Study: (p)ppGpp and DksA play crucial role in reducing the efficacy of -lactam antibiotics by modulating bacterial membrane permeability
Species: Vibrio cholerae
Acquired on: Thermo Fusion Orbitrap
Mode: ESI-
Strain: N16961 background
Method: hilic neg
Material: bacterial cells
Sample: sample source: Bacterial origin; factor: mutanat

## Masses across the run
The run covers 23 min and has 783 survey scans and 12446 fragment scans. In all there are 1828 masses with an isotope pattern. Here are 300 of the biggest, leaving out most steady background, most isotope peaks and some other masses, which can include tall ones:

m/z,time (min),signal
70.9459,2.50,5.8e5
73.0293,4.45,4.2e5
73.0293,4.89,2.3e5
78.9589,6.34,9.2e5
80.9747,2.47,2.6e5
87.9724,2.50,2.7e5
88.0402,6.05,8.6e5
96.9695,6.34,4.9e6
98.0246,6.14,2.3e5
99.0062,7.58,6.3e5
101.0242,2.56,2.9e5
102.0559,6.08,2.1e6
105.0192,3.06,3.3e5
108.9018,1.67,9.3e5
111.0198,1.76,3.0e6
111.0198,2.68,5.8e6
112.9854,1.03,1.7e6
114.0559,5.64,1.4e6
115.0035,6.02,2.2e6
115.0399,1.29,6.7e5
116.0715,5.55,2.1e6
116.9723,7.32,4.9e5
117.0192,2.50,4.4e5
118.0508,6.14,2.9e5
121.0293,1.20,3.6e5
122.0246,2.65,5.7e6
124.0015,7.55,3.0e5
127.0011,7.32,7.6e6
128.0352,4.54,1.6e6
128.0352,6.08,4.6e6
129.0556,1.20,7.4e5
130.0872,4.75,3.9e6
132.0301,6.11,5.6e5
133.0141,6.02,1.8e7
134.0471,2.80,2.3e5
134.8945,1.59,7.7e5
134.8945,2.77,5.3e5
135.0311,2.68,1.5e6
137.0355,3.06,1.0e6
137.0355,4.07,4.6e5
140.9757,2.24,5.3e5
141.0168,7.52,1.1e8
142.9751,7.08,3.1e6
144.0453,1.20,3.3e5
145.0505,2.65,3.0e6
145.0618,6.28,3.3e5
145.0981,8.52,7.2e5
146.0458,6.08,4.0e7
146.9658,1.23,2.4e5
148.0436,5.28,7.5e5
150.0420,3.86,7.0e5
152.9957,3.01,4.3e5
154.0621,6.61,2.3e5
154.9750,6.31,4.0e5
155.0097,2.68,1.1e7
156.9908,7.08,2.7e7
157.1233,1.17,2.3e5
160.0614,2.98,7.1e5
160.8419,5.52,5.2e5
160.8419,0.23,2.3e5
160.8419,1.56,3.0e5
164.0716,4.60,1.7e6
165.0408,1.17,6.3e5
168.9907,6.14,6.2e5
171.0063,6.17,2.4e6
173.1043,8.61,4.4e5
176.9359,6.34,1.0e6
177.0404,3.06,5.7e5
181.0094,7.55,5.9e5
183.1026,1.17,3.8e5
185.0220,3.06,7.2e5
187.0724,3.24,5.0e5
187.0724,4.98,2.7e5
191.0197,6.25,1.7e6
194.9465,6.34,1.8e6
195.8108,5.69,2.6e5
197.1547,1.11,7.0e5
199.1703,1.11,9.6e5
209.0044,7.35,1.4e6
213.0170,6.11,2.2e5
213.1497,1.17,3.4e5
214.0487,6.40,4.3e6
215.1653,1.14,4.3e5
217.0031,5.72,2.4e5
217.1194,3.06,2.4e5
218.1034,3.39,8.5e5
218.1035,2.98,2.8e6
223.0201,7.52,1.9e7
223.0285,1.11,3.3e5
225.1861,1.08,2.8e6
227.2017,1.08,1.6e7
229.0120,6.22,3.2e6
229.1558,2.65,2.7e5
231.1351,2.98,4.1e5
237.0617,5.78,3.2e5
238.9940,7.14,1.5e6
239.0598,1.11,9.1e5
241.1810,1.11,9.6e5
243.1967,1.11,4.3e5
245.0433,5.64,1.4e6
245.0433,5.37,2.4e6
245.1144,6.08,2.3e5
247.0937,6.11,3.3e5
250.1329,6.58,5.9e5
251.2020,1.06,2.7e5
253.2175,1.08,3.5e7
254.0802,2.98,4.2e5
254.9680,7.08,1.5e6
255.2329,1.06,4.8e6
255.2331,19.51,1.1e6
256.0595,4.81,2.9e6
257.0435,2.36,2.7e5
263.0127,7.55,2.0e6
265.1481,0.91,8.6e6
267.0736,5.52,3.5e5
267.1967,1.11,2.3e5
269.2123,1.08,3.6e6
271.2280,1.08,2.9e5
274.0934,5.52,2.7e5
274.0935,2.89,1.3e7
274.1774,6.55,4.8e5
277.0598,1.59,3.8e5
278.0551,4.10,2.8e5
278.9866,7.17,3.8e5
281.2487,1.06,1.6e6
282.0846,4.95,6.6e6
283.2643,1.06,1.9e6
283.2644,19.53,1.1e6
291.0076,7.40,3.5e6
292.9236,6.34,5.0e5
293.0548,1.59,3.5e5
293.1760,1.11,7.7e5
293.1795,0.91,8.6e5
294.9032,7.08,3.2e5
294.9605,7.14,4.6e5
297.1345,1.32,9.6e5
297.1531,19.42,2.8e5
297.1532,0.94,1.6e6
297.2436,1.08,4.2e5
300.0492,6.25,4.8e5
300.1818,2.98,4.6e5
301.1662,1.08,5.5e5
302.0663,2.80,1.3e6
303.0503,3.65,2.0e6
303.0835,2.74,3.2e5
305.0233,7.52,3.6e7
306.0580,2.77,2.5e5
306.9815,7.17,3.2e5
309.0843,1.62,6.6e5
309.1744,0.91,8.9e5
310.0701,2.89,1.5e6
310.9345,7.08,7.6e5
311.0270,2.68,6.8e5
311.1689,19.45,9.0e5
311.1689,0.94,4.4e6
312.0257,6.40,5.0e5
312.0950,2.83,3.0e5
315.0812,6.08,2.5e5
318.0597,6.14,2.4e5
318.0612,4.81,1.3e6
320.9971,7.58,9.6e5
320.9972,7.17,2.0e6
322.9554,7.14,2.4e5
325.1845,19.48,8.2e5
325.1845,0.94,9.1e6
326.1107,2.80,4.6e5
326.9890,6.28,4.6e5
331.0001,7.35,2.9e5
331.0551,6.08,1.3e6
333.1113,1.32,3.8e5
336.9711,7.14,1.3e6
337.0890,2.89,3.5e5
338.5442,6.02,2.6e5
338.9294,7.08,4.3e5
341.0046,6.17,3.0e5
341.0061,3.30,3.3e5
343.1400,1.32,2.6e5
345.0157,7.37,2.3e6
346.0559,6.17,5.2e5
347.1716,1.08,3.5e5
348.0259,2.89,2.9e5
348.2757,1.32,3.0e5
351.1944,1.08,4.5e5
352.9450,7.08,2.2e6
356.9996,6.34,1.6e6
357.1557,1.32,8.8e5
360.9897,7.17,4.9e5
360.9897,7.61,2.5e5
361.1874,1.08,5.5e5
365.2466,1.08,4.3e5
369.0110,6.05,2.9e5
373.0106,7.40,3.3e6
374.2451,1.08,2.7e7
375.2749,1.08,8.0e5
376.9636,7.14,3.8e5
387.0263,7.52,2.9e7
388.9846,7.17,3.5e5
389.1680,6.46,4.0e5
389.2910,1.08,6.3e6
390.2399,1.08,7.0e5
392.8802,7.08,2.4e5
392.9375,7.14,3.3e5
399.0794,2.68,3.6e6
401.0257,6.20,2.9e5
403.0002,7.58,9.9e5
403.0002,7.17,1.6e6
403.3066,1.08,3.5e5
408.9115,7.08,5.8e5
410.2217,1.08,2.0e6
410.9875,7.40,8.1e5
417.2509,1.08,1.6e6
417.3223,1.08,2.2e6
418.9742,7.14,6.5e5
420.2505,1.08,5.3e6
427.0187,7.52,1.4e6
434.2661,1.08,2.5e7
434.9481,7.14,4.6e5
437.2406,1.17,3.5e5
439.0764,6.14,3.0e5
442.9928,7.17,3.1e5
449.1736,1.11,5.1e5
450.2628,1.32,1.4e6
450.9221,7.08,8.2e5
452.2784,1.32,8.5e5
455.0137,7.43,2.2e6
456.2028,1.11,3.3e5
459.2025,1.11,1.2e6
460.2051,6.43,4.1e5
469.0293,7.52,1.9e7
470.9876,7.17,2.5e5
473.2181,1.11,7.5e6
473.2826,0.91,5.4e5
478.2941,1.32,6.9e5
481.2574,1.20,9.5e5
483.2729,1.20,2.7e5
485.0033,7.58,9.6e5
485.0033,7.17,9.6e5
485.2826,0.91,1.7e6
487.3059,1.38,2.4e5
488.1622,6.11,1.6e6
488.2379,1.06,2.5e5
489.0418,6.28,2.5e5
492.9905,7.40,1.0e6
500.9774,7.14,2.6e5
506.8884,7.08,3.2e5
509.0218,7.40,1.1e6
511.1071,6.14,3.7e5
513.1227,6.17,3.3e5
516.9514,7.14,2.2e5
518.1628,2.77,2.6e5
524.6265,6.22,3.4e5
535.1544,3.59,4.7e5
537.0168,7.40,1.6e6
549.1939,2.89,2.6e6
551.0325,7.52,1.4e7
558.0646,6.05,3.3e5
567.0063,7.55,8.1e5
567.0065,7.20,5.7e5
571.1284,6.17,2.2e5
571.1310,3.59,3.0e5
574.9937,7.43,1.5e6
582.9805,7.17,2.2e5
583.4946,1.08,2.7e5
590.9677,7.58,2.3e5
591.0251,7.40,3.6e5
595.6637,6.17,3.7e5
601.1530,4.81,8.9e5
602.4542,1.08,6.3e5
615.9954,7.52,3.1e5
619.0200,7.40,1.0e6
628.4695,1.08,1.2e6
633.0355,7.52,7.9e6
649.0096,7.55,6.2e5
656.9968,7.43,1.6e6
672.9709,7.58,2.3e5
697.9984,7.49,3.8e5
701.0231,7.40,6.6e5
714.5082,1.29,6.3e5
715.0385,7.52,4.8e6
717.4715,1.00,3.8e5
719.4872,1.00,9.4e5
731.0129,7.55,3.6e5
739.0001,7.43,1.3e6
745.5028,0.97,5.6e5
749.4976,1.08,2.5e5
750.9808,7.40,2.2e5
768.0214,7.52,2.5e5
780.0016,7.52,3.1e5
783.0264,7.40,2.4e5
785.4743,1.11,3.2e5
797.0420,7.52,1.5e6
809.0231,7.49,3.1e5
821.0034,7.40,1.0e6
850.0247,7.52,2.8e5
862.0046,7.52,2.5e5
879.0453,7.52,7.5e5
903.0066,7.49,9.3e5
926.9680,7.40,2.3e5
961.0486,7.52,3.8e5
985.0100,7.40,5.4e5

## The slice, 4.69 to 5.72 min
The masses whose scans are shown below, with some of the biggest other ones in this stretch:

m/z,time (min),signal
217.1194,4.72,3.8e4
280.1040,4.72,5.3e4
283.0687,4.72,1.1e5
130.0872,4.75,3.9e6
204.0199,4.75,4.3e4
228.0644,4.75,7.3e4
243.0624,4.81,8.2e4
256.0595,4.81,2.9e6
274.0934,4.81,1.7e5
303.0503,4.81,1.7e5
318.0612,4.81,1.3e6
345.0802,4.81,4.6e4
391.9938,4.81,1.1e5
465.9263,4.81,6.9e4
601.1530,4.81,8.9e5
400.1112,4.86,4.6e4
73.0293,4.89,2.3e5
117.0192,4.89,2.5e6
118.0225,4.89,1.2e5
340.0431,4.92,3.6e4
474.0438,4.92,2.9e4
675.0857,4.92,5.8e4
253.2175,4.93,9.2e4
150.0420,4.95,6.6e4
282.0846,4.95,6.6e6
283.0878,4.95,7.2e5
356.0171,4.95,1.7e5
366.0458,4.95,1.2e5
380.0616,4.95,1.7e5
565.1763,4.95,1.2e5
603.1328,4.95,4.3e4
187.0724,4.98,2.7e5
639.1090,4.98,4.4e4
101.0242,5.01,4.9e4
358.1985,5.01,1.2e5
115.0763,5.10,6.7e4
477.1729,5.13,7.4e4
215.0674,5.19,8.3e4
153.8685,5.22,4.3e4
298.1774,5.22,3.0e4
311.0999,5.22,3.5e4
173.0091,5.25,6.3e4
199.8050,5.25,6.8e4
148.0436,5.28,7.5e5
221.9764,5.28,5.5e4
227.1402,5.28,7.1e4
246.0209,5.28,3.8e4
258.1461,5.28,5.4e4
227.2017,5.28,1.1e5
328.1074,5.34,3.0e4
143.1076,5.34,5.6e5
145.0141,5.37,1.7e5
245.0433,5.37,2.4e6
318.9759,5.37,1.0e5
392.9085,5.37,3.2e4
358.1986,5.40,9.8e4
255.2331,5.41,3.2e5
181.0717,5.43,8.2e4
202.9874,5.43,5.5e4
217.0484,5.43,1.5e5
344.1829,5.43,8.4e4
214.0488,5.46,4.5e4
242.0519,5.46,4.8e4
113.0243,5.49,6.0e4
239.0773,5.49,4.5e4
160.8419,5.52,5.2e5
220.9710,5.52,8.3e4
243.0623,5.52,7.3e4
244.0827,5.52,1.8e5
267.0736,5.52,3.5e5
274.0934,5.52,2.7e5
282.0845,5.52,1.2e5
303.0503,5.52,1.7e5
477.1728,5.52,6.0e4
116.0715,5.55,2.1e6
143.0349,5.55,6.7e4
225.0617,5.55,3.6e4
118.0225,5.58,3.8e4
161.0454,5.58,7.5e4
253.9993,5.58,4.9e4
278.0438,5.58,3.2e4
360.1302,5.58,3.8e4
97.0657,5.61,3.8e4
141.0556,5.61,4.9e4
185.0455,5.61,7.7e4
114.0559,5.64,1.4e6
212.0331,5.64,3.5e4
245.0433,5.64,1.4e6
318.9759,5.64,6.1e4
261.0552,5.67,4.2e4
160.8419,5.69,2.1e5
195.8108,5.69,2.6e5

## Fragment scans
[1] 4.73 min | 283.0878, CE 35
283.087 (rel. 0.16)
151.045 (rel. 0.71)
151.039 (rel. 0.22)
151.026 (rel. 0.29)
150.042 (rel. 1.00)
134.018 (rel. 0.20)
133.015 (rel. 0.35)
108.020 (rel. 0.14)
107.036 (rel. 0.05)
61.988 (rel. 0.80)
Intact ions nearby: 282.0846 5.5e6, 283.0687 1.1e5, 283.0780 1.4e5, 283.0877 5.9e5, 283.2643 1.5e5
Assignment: Composition C10H12N5O5-; not identified further. The selected precursor is its M+1 isotope peak.

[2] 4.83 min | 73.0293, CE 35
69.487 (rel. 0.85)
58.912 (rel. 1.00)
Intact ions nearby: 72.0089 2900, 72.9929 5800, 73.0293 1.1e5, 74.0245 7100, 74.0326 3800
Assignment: Composition C3H5O2-; not identified further. May be an in-source fragment. Some main peaks are unassigned, so the spectrum may be mixed.

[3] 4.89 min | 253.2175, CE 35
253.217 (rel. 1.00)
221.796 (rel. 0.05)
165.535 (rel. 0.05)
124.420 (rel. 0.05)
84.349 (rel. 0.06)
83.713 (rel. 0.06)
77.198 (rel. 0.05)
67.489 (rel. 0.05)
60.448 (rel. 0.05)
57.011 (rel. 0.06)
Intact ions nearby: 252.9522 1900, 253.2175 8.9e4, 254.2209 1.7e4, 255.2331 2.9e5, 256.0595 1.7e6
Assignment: Ion formula probably C16H29O2-. This scan alone may not settle the call.

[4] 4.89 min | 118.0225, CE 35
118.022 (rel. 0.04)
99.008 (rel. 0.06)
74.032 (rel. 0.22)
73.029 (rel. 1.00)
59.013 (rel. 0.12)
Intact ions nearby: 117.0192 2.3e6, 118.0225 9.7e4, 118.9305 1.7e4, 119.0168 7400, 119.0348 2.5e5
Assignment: Likely Succinic acid, O=C(O)CCC(=O)O (C4H6O4, [M-H]-). The selected precursor is its M+1 isotope peak.

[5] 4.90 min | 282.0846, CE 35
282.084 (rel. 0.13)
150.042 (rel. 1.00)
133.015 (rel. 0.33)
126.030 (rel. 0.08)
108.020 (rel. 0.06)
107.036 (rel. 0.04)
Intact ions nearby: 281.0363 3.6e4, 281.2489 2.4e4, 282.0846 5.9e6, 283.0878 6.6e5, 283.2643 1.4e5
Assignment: Guanosine, C10H13N5O5, [M-H]-, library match (level 2). SMILES Nc1nc(=O)c2ncn(C3OC(CO)C(O)C3O)c2[nH]1.
Annotated peaks:
282.084 = precursor
150.042 = C5H4N5O- from *n1cnc2c(=O)nc(N)[nH]c21
126.030 = C4H4N3O2- loss of C6H8N2O3
108.020 = C4H2N3O- loss of C6H10N2O4
107.036 = C4H3N4- loss of C6H9NO5

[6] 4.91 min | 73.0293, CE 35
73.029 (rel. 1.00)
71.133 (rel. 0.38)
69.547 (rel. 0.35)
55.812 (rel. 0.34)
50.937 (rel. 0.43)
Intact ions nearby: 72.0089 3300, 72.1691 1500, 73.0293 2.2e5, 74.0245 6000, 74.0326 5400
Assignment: Composition C3H5O2-; not identified further. May be an in-source fragment. Some main peaks are unassigned, so the spectrum may be mixed.

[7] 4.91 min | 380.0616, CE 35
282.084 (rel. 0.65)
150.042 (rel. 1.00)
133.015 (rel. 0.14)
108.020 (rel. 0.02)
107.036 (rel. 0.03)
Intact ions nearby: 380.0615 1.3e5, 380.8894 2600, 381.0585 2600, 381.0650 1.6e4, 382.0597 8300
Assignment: Formula C10H16N5O9P ([M-H]-), rings plus double bonds: 6. No structure assigned.
Annotated peaks:
282.084 = C10H12N5O5- loss of H3PO4
150.042 = C5H4N5O-

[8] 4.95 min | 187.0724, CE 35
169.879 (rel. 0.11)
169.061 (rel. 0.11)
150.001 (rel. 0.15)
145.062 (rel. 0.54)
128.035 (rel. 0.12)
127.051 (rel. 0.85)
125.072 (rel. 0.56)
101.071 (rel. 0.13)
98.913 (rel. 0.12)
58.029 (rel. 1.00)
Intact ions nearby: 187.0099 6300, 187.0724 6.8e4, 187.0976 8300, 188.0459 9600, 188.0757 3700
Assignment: Level 2: Aceglutamide | C7H12N2O4 | [M-H]- | C(CC(N)=O)C(NC(C)=O)C(=O)O.
Annotated peaks:
169.061 = C7H9N2O3- loss of H2O
145.062 = C5H9N2O3- loss of C2H2O
128.035 = C5H6NO3- loss of C2H5NO
127.051 = C5H7N2O2- loss of C2H4O2
125.072 = C6H9N2O- loss of CH2O3
101.071 = C4H9N2O- loss of C3H2O3
58.029 = C2H4NO- loss of C5H7NO3

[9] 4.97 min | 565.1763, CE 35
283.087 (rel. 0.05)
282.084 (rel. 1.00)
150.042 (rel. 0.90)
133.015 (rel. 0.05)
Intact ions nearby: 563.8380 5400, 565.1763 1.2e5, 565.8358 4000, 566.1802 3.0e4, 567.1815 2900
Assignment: Comes out with scan 5, and the two masses fit one molecule, C10H13N5O5, as [M-H]- there and [2M-H]- here. That would make the ion C20H25N10O10-.
Annotated peaks:
150.042 = C5H4N5O-

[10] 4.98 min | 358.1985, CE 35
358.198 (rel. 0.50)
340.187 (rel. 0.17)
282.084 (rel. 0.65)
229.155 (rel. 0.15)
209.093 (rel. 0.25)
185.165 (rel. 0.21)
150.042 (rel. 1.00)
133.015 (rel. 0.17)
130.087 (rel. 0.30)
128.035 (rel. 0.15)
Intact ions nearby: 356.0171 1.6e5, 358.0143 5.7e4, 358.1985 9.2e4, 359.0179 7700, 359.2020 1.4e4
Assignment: C16H28N3O6-; most likely C16H29N3O6 as [M-H]-. No structure assigned.

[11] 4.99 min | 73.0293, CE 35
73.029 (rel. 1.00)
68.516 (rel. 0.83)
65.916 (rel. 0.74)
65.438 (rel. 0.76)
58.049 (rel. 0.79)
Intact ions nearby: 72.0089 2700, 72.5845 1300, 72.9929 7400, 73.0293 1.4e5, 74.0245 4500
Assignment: Ion formula probably C3H5O2-. May be an in-source fragment. Some main peaks are unassigned, so the spectrum may be mixed.

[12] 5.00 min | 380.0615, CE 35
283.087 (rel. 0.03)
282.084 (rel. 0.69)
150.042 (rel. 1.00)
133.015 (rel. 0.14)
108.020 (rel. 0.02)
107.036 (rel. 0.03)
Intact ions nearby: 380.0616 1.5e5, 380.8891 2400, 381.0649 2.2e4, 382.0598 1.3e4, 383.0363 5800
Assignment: Best formula C10H16N5O9P as [M-H]-; not identified further.
Annotated peaks:
282.084 = C10H12N5O5- loss of H3PO4
150.042 = C5H4N5O-

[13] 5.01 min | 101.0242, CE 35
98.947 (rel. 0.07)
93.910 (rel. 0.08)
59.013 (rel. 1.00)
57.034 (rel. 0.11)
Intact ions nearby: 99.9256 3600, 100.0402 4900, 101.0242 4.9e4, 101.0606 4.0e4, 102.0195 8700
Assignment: Composition C4H5O3-; not identified further. May be an in-source fragment.
Annotated peaks:
59.013 = C2H3O2- loss of C2H2O
57.034 = C3H5O- loss of CO2

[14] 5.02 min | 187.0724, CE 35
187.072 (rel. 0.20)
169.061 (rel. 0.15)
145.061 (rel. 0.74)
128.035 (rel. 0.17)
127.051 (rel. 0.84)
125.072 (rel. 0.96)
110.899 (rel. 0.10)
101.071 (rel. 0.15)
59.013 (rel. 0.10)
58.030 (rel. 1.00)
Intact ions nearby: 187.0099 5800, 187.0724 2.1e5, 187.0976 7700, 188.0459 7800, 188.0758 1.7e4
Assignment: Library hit: Aceglutamide; C7H12N2O4; [M-H]-; CC(=O)NC(CCC(N)=O)C(=O)O.
Annotated peaks:
187.072 = precursor
169.061 = C7H9N2O3- loss of H2O
145.061 = C5H9N2O3- loss of C2H2O
128.035 = C5H6NO3- loss of C2H5NO
127.051 = C5H7N2O2- loss of C2H4O2
125.072 = C6H9N2O- loss of CH2O3
101.071 = C4H9N2O- loss of C3H2O3
58.030 = C2H4NO- loss of C5H7NO3

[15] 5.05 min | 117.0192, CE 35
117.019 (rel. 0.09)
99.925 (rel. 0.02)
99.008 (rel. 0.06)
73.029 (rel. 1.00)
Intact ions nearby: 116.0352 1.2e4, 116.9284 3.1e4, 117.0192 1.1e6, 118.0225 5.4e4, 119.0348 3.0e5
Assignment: Composition C4H5O4-; not identified further.
Annotated peaks:
117.019 = precursor
99.008 = C4H3O3- loss of H2O
73.029 = C3H5O2- loss of CO2

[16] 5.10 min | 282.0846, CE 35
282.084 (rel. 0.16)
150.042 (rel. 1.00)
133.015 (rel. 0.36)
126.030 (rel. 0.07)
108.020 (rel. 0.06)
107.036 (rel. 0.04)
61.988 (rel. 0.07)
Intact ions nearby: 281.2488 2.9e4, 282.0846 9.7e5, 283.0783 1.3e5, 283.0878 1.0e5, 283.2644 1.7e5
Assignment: Neutral formula C10H13N5O5 ([M-H]-); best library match Guanosine, SMILES Nc1nc(=O)c2ncn(C3OC(CO)C(O)C3O)c2[nH]1.
Annotated peaks:
282.084 = precursor
150.042 = C5H4N5O- from *n1cnc2c(=O)nc(N)[nH]c21
126.030 = C4H4N3O2- loss of C6H8N2O3
108.020 = C4H2N3O- loss of C6H10N2O4
107.036 = C4H3N4- loss of C6H9NO5

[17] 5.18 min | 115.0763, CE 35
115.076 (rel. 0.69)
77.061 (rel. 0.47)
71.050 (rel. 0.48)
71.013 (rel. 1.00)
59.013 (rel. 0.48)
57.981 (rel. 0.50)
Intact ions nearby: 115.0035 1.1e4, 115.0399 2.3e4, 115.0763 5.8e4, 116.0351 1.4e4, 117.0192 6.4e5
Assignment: Composition C6H11O2-; not identified further.
Annotated peaks:
115.076 = precursor
77.061 = C3H9O2- loss of C3H2
71.050 = C4H7O- loss of C2H4O
71.013 = C3H3O2- loss of C3H8
59.013 = C2H3O2- loss of C4H8

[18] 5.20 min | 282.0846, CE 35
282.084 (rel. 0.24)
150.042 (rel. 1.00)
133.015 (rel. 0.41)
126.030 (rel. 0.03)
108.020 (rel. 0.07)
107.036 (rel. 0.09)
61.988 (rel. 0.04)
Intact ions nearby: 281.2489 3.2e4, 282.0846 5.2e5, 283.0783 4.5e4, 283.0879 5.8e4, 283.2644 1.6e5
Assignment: Putatively Guanosine (C10H13N5O5, [M-H]-): Nc1nc(=O)c2ncn(C3OC(CO)C(O)C3O)c2[nH]1.
Annotated peaks:
282.084 = precursor
150.042 = C5H4N5O- from *n1cnc2c(=O)nc(N)[nH]c21
126.030 = C4H4N3O2- loss of C6H8N2O3
108.020 = C4H2N3O- loss of C6H10N2O4
107.036 = C4H3N4- loss of C6H9NO5

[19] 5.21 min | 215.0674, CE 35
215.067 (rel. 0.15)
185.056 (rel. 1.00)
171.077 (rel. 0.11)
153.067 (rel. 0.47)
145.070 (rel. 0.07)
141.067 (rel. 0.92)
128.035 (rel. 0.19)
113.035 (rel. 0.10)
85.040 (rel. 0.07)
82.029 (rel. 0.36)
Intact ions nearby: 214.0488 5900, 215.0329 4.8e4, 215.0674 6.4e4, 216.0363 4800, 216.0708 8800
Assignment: Tentatively O=C1CCC(C(=O)NC(CO)C(=O)O)N1 or a related isomer (C8H12N2O5, [M-H]-). Class: Carboxylic acids and derivatives.
Annotated peaks:
215.067 = precursor
185.056 = C7H9N2O4- loss of CH2O
171.077 = C7H11N2O3- loss of CO2
153.067 = C7H9N2O2- loss of CH2O3
141.067 = C6H9N2O2- loss of C2H2O3
128.035 = C5H6NO3- loss of C3H5NO2
113.035 = C4H5N2O2- loss of C4H6O3
85.040 = C3H5N2O- loss of C5H6O4
82.029 = C4H4NO- loss of C4H7NO4
Chance of each structure for C8H12N2O5 [M-H]-:
O=C1CCC(C(=O)NC(CO)C(=O)O)N1 0.42
something else 0.58

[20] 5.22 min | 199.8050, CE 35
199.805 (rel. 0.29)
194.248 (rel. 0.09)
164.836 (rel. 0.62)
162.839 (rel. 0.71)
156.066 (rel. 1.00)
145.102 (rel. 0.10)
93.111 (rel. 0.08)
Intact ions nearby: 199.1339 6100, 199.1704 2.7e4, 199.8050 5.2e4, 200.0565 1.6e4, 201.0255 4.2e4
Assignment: Reads as inorganic or metal-containing ion. The spectrum may be mixed.

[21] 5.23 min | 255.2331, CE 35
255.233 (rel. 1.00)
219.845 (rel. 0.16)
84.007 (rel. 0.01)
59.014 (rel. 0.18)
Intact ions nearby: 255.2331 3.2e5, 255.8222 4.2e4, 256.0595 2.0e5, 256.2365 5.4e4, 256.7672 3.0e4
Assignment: Composition C16H31O2-; not identified further.
Annotated peaks:
255.233 = precursor
59.014 = C2H3O2- loss of C14H28
Chance of each structure for C16H32O2 [M-H]-:
Tetradecyl acetate, CCCCCCCCCCCCCCOC(C)=O 0.25
tetradecan-2-yl acetate, CCCCCCCCCCCCC(C)OC(C)=O 0.05
tetradecan-6-yl acetate, CCCCCCCCC(CCCCC)OC(C)=O 0.04
tetradecan-7-yl acetate, CCCCCCCC(CCCCCC)OC(C)=O 0.04
something else 0.62

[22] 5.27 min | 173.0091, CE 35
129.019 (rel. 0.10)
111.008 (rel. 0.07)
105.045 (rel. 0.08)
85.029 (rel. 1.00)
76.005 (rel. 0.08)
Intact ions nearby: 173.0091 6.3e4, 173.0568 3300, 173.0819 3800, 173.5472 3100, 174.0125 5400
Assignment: Composition C6H5O6-; not identified further.
Annotated peaks:
129.019 = C5H5O4- loss of CO2
111.008 = C5H3O3- loss of CH2O3
85.029 = C4H5O2- loss of C2O4

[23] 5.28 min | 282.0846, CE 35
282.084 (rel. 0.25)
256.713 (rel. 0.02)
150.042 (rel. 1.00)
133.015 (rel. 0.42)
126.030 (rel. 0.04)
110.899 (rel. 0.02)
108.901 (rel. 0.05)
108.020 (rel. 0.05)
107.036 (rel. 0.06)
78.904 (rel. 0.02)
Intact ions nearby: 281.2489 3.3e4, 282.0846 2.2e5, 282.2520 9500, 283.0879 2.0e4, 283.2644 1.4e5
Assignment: C10H13N5O5, seen as [M-H]-. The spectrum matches Guanosine, Nc1nc(=O)c2ncn(C3OC(CO)C(O)C3O)c2[nH]1 (MSI level 2).
Annotated peaks:
282.084 = precursor
150.042 = C5H4N5O- from *n1cnc2c(=O)nc(N)[nH]c21
126.030 = C4H4N3O2- loss of C6H8N2O3
108.020 = C4H2N3O- loss of C6H10N2O4
107.036 = C4H3N4- loss of C6H9NO5

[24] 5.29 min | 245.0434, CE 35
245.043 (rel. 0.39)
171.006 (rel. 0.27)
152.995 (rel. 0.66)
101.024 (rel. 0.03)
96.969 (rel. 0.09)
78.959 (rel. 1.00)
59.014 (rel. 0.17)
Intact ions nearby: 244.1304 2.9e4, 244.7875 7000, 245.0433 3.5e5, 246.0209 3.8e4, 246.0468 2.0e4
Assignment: Composition C6H14O8P-; not identified further.
Annotated peaks:
245.043 = precursor
171.006 = C3H8O6P- loss of C3H6O2
152.995 = C3H6O5P- loss of C3H8O3
96.969 = H2O4P- loss of C6H12O4
78.959 = O3P- loss of C6H14O5
59.014 = C2H3O2- loss of C4H11O6P

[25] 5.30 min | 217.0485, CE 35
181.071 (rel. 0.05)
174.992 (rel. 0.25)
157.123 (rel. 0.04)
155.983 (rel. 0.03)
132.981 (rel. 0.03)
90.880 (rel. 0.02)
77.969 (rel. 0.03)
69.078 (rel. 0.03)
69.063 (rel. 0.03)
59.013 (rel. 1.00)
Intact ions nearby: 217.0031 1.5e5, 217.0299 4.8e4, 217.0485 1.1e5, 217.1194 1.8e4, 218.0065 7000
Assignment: C6H14ClO6-; most likely C6H14O6 as [M+Cl]-. No structure assigned. This ion alone may not settle the call. The spectrum may be mixed.
Annotated peaks:
181.071 = C6H13O6- loss of HCl
59.013 = C2H3O2-

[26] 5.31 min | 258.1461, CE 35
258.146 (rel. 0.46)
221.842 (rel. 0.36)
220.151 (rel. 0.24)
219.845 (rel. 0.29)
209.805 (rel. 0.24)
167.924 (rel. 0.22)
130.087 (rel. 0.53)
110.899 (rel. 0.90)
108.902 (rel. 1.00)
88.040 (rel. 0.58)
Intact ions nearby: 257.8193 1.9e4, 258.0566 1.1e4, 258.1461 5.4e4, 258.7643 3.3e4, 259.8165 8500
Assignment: Ion formula probably C11H20N3O4-. Some main peaks are unassigned, so the spectrum may be mixed. The spectrum may be mixed.

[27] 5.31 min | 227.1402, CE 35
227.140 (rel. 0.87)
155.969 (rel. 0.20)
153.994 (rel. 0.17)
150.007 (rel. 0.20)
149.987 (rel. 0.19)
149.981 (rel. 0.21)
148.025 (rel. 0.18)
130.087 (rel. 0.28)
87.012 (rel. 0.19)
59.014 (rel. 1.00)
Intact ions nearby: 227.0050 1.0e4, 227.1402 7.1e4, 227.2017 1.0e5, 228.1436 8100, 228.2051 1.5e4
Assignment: Ranked ion formulas (unconfirmed): C11H19N2O3- 0.41. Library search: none. The spectrum may be mixed.

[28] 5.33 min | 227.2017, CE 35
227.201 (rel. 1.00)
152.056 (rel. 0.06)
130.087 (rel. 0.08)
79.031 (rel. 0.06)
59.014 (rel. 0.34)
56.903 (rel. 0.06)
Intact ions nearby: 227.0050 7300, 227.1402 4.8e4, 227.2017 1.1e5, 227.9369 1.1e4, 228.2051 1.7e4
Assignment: Composition C14H27O2-; not identified further.
Annotated peaks:
227.201 = precursor
59.014 = C2H3O2- loss of C12H24

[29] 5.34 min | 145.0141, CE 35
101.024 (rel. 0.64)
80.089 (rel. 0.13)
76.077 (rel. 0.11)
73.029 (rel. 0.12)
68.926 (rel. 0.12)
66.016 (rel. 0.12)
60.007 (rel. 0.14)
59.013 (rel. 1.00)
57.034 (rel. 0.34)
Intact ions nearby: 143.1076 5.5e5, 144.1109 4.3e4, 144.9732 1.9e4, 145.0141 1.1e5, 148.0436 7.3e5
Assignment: Composition C5H5O5-; not identified further.
Annotated peaks:
101.024 = C4H5O3- loss of CO2
73.029 = C3H5O2- loss of C2O3
59.013 = C2H3O2- loss of C3H2O3
57.034 = C3H5O- loss of C2O4

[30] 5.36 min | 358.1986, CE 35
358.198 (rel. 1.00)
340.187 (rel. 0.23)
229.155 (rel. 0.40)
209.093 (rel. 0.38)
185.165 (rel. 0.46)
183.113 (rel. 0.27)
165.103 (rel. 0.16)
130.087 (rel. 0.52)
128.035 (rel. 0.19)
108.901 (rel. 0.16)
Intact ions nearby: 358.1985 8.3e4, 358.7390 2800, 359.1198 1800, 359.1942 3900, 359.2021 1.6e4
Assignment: C16H28N3O6-; most likely C16H29N3O6 as [M-H]-. No structure assigned.
Annotated peaks:
358.198 = precursor
340.187 = C16H26N3O5- loss of H2O
229.155 = C11H21N2O3- loss of C5H7NO3
209.093 = C10H13N2O3- loss of C6H15NO3
185.165 = C10H21N2O- loss of C6H7NO5
183.113 = C9H15N2O2- loss of C7H13NO4
165.103 = C9H13N2O- loss of C7H15NO5
130.087 = C6H12NO2-
128.035 = C5H6NO3-
Chance of each structure for C16H29N3O6 [M-H]-:
Glu-Val-Ile, CCC(C)C(NC(=O)C(NC(=O)C(N)CCC(=O)O)C(C)C)C(=O)O 0.10
Glu-Val-Leu, CC(C)CC(NC(=O)C(NC(=O)C(N)CCC(=O)O)C(C)C)C(=O)O 0.10
something else 0.80

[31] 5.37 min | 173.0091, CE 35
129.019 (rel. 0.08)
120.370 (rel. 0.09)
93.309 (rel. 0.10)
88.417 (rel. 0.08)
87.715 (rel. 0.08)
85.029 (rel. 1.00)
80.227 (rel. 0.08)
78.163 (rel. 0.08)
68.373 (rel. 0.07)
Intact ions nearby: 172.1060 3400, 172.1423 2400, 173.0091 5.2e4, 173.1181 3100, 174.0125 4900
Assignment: Ion formula probably C6H5O6-.
Annotated peaks:
129.019 = C5H5O4- loss of CO2
85.029 = C4H5O2- loss of C2O4

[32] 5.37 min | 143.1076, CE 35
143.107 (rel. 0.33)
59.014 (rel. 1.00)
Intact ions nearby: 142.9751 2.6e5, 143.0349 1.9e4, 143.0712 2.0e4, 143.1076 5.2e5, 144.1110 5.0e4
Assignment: C8H15O2-; most likely C8H16O2 as [M-H]-. No structure assigned.
Annotated peaks:
143.107 = precursor
59.014 = C2H3O2- loss of C6H12
Chance of each structure for C8H16O2 [M-H]-:
Hexyl acetate, CCCCCCOC(C)=O 0.25
something else 0.75

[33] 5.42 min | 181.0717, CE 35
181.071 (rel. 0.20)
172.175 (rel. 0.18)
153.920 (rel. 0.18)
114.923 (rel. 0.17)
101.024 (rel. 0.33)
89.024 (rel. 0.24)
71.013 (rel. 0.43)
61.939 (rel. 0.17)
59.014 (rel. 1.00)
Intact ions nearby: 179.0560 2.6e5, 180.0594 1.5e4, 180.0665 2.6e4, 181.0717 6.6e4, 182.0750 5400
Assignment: Appears at about the same time as scan 25, and together they fit one molecule, C6H14O6, as [M+Cl]- there and [M-H]- here. [M-H]- of C6H14O6; probably Mannitol, OCC(O)C(O)C(O)C(O)CO or a near isomer.
Annotated peaks:
181.071 = precursor
101.024 = C4H5O3-
89.024 = C3H5O3- loss of C3H8O3
71.013 = C3H3O2-
59.014 = C2H3O2- loss of C4H10O4

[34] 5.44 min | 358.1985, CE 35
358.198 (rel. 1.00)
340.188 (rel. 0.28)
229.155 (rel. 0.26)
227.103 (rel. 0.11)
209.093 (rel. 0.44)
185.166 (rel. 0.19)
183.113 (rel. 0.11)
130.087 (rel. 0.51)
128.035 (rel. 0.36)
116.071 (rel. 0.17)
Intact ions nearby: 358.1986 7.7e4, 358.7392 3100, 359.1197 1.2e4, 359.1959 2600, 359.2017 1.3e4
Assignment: C16H28N3O6-; most likely C16H29N3O6 as [M-H]-. No structure assigned. Class: Carboxylic acids and derivatives.
Annotated peaks:
358.198 = precursor
229.155 = C11H21N2O3- loss of C5H7NO3
227.103 = C10H15N2O4- loss of C6H13NO2
209.093 = C10H13N2O3- loss of C6H15NO3
185.166 = C10H21N2O- loss of C6H7NO5
183.113 = C9H15N2O2- loss of C7H13NO4
130.087 = C6H12NO2-
128.035 = C5H6NO3-
116.071 = C5H10NO2-
Chance of each structure for C16H29N3O6 [M-H]-:
Glu-Val-Ile, CCC(C)C(NC(=O)C(NC(=O)C(N)CCC(=O)O)C(C)C)C(=O)O 0.10
Glu-Val-Leu, CC(C)CC(NC(=O)C(NC(=O)C(N)CCC(=O)O)C(C)C)C(=O)O 0.10
something else 0.80

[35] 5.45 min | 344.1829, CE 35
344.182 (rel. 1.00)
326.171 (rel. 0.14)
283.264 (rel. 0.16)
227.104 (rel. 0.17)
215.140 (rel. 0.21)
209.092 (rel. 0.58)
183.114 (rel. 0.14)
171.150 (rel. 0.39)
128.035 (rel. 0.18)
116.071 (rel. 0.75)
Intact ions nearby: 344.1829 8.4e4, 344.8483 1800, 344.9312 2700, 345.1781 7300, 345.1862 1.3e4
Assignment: C15H26N3O6-; most likely C15H27N3O6 as [M-H]-. No structure assigned.
Annotated peaks:
344.182 = precursor
326.171 = C15H24N3O5- loss of H2O
227.104 = C10H15N2O4- loss of C5H11NO2
215.140 = C10H19N2O3- loss of C5H7NO3
209.092 = C10H13N2O3- loss of C5H13NO3
183.114 = C9H15N2O2- loss of C6H11NO4
171.150 = C9H19N2O- loss of C6H7NO5
128.035 = C5H6NO3-
116.071 = C5H10NO2-

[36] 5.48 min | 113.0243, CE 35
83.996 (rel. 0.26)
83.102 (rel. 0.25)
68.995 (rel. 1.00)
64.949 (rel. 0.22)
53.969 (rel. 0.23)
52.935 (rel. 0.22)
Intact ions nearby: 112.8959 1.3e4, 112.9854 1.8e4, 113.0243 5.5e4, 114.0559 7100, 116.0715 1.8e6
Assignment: Composition C5H5O3-; not identified further. This scan alone may not settle the call. Some main peaks are unassigned, so the spectrum may be mixed.

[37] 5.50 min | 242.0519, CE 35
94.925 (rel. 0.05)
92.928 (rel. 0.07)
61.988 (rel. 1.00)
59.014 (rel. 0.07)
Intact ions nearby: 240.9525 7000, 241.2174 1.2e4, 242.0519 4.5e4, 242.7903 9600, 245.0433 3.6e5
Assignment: Composition C6H12NO9-; not identified further.
Annotated peaks:
59.014 = C2H3O2- loss of C4H9NO7

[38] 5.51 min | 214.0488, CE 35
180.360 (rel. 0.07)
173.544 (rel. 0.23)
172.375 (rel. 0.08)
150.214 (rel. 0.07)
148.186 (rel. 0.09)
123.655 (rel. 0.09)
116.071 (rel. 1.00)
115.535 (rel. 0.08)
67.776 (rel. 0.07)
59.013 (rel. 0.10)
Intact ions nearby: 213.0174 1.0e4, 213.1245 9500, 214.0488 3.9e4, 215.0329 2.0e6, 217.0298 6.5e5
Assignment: Ion formula probably C5H13NO6P-.
Annotated peaks:
116.071 = C5H10NO2- loss of H3PO4
59.013 = C2H3O2- loss of C3H10NO4P

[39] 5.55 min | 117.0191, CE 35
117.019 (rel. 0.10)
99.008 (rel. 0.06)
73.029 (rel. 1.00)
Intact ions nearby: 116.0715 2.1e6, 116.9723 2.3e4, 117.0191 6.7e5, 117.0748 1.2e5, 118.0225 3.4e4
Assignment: Composition C4H5O4-; not identified further.
Annotated peaks:
117.019 = precursor
99.008 = C4H3O3- loss of H2O
73.029 = C3H5O2- loss of CO2

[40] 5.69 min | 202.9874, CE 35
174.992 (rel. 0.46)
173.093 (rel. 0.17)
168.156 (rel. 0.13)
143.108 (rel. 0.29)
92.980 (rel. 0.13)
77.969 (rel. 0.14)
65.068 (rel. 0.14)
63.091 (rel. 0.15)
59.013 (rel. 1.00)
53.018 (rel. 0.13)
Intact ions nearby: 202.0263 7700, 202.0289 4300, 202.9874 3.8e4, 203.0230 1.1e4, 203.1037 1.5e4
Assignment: Losses from the precursor: CO to 174.992. Ranked ion formulas (unconfirmed): C3H9O6P2- 0.15. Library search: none.

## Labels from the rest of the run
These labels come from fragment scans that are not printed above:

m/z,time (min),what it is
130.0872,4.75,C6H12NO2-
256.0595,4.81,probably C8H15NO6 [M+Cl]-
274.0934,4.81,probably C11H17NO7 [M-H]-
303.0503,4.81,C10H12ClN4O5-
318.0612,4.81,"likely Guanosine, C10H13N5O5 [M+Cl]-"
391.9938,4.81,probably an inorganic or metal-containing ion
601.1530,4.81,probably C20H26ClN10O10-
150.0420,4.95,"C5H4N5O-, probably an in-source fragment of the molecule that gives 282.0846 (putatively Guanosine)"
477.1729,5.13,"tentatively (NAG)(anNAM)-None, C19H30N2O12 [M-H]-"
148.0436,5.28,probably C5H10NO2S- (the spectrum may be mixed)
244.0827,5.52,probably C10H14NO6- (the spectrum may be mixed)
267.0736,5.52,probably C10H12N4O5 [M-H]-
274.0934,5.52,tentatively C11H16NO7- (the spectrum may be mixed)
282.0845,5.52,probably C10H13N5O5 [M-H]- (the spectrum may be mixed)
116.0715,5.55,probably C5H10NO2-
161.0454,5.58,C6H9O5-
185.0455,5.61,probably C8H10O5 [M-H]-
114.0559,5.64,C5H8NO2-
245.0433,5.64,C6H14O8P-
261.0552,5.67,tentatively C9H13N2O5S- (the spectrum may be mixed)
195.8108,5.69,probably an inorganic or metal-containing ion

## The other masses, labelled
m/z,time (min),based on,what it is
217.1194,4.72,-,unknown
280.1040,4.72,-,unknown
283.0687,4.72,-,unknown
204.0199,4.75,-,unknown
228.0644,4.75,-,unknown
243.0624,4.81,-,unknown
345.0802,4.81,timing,probably [M+NO3]- of the molecule that gives 318.0612 (likely Guanosine)
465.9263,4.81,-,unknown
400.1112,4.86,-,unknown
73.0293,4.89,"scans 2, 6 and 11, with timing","C3H5O2-, probably an in-source fragment of the molecule that gives 117.0192 (C4H5O4-)"
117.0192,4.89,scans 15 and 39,C4H5O4-
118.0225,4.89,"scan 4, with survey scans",probably an isotope peak of 117.0192
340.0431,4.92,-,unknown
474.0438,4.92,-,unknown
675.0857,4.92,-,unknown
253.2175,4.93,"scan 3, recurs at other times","tentatively C16H29O2- (perhaps background, or a peak's tail)"
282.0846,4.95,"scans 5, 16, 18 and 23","putatively Guanosine, C10H13N5O5 [M-H]-"
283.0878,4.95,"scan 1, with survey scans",probably an isotope peak of 282.0846
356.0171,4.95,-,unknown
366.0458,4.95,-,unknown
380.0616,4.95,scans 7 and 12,probably C10H16N5O9P [M-H]-
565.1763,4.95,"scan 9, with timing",probably [2M-H]- of the molecule that gives 282.0846 (putatively Guanosine)
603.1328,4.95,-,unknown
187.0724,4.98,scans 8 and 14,"putatively Aceglutamide, C7H12N2O4 [M-H]-"
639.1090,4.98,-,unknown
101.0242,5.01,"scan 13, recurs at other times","C4H5O3- (perhaps background, or a peak's tail)"
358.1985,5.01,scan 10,probably C16H29N3O6 [M-H]-
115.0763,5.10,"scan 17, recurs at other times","C6H11O2- (perhaps background, or a peak's tail)"
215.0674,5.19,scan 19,"tentatively O=C1CCC(C(=O)NC(CO)C(=O)O)N1 or an isomer, C8H12N2O5 [M-H]-"
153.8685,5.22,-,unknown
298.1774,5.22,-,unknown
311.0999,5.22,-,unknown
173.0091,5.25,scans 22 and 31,C6H5O6-
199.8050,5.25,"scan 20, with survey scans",probably an isotope peak of 197.8079
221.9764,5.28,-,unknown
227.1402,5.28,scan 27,unknown
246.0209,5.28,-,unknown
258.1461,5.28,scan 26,tentatively C11H20N3O4- (the spectrum may be mixed)
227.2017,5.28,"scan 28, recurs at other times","C14H27O2- (perhaps background, or a peak's tail)"
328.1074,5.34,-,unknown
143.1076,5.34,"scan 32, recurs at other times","probably C8H16O2 [M-H]- (perhaps background, or a peak's tail)"
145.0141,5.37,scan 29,C5H5O5-
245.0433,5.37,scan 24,C6H14O8P-
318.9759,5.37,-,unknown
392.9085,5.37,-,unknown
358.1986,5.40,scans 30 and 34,probably C16H29N3O6 [M-H]-
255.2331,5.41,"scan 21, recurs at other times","C16H31O2- (perhaps background, or a peak's tail)"
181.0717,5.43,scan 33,"likely Mannitol or an isomer, C6H14O6 [M-H]-"
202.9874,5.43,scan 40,unknown
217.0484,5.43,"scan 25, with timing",probably [M+Cl]- of the molecule that gives 181.0717 (likely Mannitol or an isomer)
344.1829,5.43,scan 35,probably C15H27N3O6 [M-H]-
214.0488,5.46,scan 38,tentatively C5H13NO6P-
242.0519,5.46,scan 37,C6H12NO9-
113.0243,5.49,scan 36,probably C5H5O3- (the spectrum may be mixed)
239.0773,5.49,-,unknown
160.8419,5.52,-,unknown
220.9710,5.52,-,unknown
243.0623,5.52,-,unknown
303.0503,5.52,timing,probably [M+Cl]- of the molecule that gives 267.0736 (C10H12N4O5)
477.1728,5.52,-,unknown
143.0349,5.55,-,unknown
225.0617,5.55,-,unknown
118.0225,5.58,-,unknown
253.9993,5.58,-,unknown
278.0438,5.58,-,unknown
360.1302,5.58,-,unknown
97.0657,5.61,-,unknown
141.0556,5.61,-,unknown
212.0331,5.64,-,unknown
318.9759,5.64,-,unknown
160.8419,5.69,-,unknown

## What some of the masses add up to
- At 4.81 min, 2 masses probably come from one molecule, likely Guanosine (C10H13N5O5): 318.0612 [M+Cl]- and 345.0802 [M+NO3]-.
- At 4.95 min, 3 masses probably come from one molecule, putatively Guanosine (C10H13N5O5): 282.0846 [M-H]-, 565.1763 [2M-H]- and 150.0420 fragment.
- At 5.43 min, 2 masses probably come from one molecule, likely Mannitol or an isomer (C6H14O6): 181.0717 [M-H]- and 217.0484 [M+Cl]-.
- At 5.52 min, 2 masses probably come from one molecule, C10H12N4O5: 267.0736 [M-H]- and 303.0503 [M+Cl]-.